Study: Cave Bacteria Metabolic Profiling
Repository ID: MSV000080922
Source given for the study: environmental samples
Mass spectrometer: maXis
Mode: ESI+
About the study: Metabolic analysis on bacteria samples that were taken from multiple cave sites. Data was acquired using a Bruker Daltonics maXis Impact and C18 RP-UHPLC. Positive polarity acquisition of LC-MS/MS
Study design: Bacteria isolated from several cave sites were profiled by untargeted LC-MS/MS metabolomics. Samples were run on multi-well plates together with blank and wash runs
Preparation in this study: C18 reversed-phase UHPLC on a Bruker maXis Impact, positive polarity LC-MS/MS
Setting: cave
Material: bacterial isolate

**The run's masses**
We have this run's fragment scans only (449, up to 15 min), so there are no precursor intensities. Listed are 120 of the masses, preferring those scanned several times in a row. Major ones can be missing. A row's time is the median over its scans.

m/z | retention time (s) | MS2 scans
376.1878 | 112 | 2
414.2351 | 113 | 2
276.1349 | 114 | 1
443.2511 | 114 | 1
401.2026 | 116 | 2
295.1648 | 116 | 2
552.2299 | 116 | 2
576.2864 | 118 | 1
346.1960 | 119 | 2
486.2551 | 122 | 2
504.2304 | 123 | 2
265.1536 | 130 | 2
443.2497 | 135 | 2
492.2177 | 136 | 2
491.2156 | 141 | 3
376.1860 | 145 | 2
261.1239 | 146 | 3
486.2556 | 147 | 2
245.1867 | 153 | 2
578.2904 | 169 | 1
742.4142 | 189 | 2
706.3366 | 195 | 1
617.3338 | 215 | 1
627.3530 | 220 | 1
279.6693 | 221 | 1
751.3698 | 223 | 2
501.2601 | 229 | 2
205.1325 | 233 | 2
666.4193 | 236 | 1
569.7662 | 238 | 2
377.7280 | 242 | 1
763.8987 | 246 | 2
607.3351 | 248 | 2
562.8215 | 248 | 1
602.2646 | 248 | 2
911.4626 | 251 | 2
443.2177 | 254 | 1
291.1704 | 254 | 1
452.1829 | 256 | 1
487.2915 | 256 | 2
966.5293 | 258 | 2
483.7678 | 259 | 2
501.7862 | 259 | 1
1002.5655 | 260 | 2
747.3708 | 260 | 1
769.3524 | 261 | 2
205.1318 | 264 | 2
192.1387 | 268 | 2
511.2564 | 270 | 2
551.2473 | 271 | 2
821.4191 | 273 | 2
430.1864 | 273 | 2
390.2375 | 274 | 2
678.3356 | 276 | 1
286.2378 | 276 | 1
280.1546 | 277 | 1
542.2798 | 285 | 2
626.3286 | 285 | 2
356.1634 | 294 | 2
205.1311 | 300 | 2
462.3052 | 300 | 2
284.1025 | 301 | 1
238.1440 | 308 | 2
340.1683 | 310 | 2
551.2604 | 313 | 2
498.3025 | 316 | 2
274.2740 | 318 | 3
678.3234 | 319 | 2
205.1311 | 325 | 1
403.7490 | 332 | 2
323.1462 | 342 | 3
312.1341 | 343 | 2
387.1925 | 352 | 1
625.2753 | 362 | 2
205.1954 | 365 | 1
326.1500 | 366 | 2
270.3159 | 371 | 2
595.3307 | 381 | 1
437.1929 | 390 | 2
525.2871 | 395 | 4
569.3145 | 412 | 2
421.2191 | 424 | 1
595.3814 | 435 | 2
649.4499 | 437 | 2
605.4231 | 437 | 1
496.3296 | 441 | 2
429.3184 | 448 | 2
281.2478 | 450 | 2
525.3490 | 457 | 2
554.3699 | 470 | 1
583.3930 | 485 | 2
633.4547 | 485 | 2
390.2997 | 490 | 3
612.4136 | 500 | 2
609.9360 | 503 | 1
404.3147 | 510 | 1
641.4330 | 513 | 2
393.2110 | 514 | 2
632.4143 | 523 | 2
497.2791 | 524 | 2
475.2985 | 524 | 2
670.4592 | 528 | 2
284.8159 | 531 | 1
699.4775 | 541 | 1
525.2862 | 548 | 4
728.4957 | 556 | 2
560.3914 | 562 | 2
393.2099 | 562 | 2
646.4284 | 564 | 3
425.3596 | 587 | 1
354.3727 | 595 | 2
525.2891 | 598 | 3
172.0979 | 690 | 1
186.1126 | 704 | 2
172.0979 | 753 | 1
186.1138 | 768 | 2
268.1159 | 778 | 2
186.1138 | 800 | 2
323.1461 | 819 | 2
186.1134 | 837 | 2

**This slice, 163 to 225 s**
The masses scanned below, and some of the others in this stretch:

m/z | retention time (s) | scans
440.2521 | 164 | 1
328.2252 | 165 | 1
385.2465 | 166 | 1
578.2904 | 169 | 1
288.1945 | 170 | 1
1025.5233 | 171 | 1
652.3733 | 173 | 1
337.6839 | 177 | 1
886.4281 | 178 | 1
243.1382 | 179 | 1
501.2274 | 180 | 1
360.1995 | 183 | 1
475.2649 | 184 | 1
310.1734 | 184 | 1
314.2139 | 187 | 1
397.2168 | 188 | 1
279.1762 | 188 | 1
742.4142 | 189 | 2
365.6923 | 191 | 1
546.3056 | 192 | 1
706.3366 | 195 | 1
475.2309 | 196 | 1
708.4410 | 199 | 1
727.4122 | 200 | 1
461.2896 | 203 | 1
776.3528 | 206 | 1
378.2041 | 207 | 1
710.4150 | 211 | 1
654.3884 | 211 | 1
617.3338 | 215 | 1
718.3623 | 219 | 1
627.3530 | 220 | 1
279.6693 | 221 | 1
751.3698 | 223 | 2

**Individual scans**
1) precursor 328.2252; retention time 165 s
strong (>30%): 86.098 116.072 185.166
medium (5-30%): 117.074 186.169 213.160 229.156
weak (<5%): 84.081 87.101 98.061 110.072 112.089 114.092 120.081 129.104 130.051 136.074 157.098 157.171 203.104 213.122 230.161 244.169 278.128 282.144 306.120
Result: Ion C16H30N3O4+, likely [M+H]+ of C16H29N3O4; structure open. Estimated probability 1.00. Likely class: Carboxylic acids and derivatives.
Possible structures for C16H29N3O4 [M+H]+ (probability):
- Val-Leu-Pro, CC(C)CC(NC(=O)C(N)C(C)C)C(=O)N1CCCC1C(=O)O (0.25)
- Val-Ile-Pro, CCC(C)C(NC(=O)C(N)C(C)C)C(=O)N1CCCC1C(=O)O (0.10)
- not listed (0.65)
Peak assignments:
- m/z 86.098 C5H12N+
- m/z 116.072 C5H10NO2+
- m/z 185.166 C10H21N2O+
- m/z 213.160 C11H21N2O2+
- m/z 229.156 C11H21N2O3+

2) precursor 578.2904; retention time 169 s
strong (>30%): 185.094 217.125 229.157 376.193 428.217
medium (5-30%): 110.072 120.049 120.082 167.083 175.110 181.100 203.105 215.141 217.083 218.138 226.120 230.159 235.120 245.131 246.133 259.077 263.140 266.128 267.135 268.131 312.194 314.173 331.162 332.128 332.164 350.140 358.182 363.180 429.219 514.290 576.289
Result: Ion C24H44N5O9S+, likely [M+H]+ of C24H43N5O9S; structure open. Estimated probability 0.80.
Peak assignments:
- m/z 110.072 C5H8N3+
- m/z 120.049 C4H10NOS+
- m/z 120.082 C8H10N+
- m/z 217.083 C8H13N2O5+
- m/z 332.128 C13H22N3O5S+
- m/z 350.140 C13H24N3O6S+

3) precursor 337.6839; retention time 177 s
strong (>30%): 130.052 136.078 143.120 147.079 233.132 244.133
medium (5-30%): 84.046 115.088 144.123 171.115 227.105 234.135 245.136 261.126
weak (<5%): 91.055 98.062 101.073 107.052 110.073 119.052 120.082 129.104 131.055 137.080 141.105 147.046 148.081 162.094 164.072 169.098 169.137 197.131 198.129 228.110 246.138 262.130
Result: Fragments with one fitting formula: 115.088 C5H11N2O+, 84.046 C4H6NO+.

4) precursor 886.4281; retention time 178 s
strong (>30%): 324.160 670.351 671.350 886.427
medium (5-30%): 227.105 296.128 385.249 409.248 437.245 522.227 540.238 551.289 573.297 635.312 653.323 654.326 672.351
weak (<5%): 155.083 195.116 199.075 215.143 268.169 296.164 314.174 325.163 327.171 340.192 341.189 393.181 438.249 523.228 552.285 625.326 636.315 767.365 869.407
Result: Ion C37H60N9O16+, likely [M+H]+ of C37H59N9O16; structure open. Estimated probability 0.80.
Peak assignments:
- m/z 195.116 C15H15+
- m/z 215.143 C15H19O+

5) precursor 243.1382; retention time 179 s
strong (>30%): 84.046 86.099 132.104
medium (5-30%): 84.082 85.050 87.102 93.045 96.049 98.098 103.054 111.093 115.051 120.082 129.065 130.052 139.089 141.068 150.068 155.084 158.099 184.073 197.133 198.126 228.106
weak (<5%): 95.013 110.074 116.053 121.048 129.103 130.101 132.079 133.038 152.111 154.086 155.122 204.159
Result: Precursor loses CH2O2 to 197.133. Fragments with one fitting formula: 132.104 C6H14NO2+, 111.093 C6H11N2+, 98.098 C6H12N+, 84.082 C5H10N+.

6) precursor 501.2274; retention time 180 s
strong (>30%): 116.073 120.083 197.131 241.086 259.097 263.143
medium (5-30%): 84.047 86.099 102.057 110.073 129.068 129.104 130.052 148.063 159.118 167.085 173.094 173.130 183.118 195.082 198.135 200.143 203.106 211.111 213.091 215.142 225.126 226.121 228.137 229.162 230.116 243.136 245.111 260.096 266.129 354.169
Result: No confident match or formula.

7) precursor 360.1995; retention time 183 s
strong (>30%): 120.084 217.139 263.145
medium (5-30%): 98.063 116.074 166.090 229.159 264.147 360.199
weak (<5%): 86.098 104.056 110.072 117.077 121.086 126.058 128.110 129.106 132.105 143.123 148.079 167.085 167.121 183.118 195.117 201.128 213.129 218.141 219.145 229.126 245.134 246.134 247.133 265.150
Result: Best ion formula, uncertain: C16H30N3O4S+. This scan alone may not settle the call. Estimated probability 0.69.
Peak assignments:
- m/z 120.084 C5H14NS+
- m/z 166.090 C6H16NO2S+
- m/z 201.128 C14H17O+
- m/z 217.139 C10H21N2OS+
- m/z 245.134 C11H21N2O2S+
- m/z 360.199 C16H30N3O4S+ precursor

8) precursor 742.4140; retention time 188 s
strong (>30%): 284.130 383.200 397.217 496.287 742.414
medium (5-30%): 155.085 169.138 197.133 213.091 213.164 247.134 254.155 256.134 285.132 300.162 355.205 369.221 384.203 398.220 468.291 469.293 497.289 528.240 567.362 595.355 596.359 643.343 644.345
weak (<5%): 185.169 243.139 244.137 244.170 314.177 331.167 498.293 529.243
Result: Formula candidates: C41H60NO11+ 0.12.

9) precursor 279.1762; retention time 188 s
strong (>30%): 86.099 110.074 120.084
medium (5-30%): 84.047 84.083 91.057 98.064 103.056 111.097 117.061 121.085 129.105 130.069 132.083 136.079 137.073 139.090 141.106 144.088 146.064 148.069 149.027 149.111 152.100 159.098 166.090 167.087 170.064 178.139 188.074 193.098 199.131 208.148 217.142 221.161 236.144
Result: Fragments with one fitting formula: 84.083 C5H10N+.

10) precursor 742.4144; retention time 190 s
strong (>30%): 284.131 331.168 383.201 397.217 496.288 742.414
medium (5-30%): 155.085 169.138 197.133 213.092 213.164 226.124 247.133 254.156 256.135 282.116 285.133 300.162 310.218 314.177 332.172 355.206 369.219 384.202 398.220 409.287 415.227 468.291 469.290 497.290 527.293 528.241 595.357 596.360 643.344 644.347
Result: Formula candidates: C41H60NO11+ 0.15.

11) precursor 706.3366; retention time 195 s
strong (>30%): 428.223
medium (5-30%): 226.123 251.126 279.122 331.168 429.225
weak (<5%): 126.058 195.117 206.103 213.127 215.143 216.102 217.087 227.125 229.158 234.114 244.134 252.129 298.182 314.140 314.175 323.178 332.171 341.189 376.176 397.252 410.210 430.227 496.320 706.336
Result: Formula candidates: C43H48NO8+ 0.11.

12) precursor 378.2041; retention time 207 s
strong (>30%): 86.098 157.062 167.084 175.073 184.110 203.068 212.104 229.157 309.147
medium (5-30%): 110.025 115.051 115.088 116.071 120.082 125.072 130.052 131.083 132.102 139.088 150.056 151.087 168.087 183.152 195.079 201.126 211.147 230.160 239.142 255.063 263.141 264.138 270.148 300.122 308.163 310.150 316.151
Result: Fragments with one fitting formula: 116.071 C5H10NO2+, 115.088 C5H11N2O+, 86.098 C5H12N+.

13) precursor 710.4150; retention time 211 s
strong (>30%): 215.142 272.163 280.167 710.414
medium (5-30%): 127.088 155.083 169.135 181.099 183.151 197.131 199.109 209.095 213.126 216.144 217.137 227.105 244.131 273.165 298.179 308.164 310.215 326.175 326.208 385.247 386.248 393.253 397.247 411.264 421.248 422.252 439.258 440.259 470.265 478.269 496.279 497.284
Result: [M+H]+ of C33H55N7O10; a weak lead is CC(C)CC(NC(=O)C(NC(=O)C1CCCN1C(=O)C(N)CCC(=O)O)C(C)C)C(=O)NCC(=O)N1CCCC1C(=O)NC(C(=O)O)C(C)C or something close to it. Estimated probability 0.65. Likely class: Polypeptides.
Peak assignments:
- m/z 127.088 C6H11N2O+
- m/z 155.083 C7H11N2O2+
- m/z 169.135 C9H17N2O+
- m/z 183.151 C10H19N2O+
- m/z 199.109 C9H15N2O3+
- m/z 710.414 C33H56N7O10+ precursor

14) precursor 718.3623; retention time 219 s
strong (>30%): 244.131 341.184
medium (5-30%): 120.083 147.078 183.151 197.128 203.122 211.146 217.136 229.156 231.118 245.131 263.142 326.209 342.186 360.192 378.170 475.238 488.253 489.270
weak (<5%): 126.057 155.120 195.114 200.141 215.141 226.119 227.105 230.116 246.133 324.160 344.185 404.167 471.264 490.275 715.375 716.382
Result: Best ion formula, uncertain: C34H52N7O8S+. Estimated probability 0.58.
Peak assignments:
- m/z 120.083 C5H14NS+
- m/z 147.078 C5H11N2O3+
- m/z 183.151 C10H19N2O+
- m/z 195.114 C10H15N2O2+
- m/z 197.128 C10H17N2O2+
- m/z 203.122 C9H19N2OS+

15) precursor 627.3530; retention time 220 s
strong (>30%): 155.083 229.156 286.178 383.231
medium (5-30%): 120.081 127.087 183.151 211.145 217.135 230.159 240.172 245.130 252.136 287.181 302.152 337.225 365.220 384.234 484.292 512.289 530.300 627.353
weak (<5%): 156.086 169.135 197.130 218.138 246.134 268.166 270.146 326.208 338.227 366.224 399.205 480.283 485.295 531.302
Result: Ion C32H47N6O7+, likely [M+H]+ of C32H46N6O7; structure open. Estimated probability 0.92. Likely class: Polypeptides. This scan alone may not settle the call.
Possible structures for C32H46N6O7 [M+H]+ (probability):
- Isoleucine, L-prolyl-phenylalanyl-prolylglycyl-prolyl-, CCC(C)C(NC(=O)C1CCCN1C(=O)CNC(=O)C1CCCN1C(=O)C(Cc1ccccc1)NC(=O)C1CCCN1)C(=O)O (0.18)
- CC(C)CC(NC(=O)C1CCCN1C(=O)CNC(=O)C1CCCN1C(=O)C(N)Cc1ccccc1)C(=O)N1CCCC1C(=O)O (in silico) (0.04)
- not listed (0.78)
Peak assignments:
- m/z 120.081 C8H10N+
- m/z 127.087 C6H11N2O+
- m/z 155.083 C7H11N2O2+
- m/z 183.151 C10H19N2O+
- m/z 211.145 C11H19N2O2+
- m/z 217.135 C13H17N2O+
- m/z 240.172 C12H22N3O2+
- m/z 245.130 C14H17N2O2+
- m/z 268.166 C13H22N3O3+
- m/z 399.205 C21H27N4O4+
- m/z 512.289 C27H38N5O5+
- m/z 530.300 C27H40N5O6+
- m/z 627.353 C32H47N6O7+ precursor

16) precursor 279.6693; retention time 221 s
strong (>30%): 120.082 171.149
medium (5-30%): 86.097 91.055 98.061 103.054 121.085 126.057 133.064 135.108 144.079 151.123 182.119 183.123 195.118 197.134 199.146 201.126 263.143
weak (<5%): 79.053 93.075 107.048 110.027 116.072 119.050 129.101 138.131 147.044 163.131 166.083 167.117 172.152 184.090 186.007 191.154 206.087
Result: Unknown.

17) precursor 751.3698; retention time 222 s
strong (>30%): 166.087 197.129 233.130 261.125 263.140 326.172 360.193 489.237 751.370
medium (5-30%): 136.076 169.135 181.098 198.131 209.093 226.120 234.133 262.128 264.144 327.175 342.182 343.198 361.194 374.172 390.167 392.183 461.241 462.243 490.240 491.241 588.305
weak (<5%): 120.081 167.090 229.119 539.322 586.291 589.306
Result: Likely CC(C)C(NC(=O)C1CCCN1C(=O)C(N)Cc1ccc(O)cc1)C(=O)NC(CCC(=O)O)C(=O)N1CCCC1C(=O)NC(Cc1ccccc1)C(=O)O or a close isomer (C38H50N6O10, [M+H]+). Estimated probability 0.78. Likely class: Carboxylic acids and derivatives.
Peak assignments:
- m/z 120.081 C8H10N+
- m/z 136.076 C8H10NO+
- m/z 166.087 C9H12NO2+
- m/z 169.135 C9H17N2O+
- m/z 181.098 C9H13N2O2+
- m/z 197.129 C10H17N2O2+
- m/z 209.093 C10H13N2O3+
- m/z 233.130 C13H17N2O2+
- m/z 751.370 C38H51N6O10+ precursor

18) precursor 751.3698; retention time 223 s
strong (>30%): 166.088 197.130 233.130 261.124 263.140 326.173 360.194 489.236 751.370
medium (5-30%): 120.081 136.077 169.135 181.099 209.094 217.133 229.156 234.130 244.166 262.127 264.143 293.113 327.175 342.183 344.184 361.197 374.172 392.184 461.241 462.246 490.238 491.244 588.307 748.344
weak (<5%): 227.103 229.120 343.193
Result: Likely CC(C)C(NC(=O)C1CCCN1C(=O)C(N)Cc1ccc(O)cc1)C(=O)NC(CCC(=O)O)C(=O)N1CCCC1C(=O)NC(Cc1ccccc1)C(=O)O or a close isomer (C38H50N6O10, [M+H]+). Estimated probability 0.77. Likely class: Carboxylic acids and derivatives.
Peak assignments:
- m/z 120.081 C8H10N+
- m/z 136.077 C8H10NO+
- m/z 166.088 C9H12NO2+
- m/z 169.135 C9H17N2O+
- m/z 181.099 C9H13N2O2+
- m/z 197.130 C10H17N2O2+
- m/z 209.094 C10H13N2O3+
- m/z 217.133 C13H17N2O+
- m/z 229.156 C11H21N2O3+
- m/z 233.130 C13H17N2O2+
- m/z 244.166 C11H22N3O3+
- m/z 261.124 C14H17N2O3+
- m/z 751.370 C38H51N6O10+ precursor

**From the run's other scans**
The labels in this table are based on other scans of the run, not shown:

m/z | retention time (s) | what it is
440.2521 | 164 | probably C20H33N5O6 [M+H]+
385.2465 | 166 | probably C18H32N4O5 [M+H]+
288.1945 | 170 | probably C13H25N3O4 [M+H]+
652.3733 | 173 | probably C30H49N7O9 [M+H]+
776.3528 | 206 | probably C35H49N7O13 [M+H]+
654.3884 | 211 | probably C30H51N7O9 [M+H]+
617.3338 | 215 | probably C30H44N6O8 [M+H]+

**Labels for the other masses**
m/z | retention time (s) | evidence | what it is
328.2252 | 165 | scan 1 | probably C16H29N3O4 [M+H]+
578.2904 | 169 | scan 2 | probably C24H43N5O9S [M+H]+
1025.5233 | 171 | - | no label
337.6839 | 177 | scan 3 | no label
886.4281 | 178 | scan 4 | probably C37H59N9O16 [M+H]+
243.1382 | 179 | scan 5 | no label
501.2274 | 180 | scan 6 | no label
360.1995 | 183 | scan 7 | tentatively C16H30N3O4S+
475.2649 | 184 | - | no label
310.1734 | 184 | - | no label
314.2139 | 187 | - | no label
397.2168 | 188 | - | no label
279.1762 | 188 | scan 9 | no label
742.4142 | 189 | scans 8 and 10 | no label
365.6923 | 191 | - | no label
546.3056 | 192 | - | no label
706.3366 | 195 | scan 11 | no label
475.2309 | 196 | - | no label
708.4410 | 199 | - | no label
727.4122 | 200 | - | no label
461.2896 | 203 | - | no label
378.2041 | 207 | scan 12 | no label
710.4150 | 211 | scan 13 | tentatively CC(C)CC(NC(=O)C(NC(=O)C1CCCN1C(=O)C(N)CCC(=O)O)C(C)C)C(=O)NCC(=O)N1CCCC1C(=O)NC(C(=O)O)C(C)C or an isomer, C33H55N7O10 [M+H]+
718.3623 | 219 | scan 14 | tentatively C34H52N7O8S+
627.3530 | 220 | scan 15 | probably C32H46N6O7 [M+H]+
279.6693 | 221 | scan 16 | no label
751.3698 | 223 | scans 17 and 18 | likely CC(C)C(NC(=O)C1CCCN1C(=O)C(N)Cc1ccc(O)cc1)C(=O)NC(CCC(=O)O)C(=O)N1CCCC1C(=O)NC(Cc1ccccc1)C(=O)O or an isomer, C38H50N6O10 [M+H]+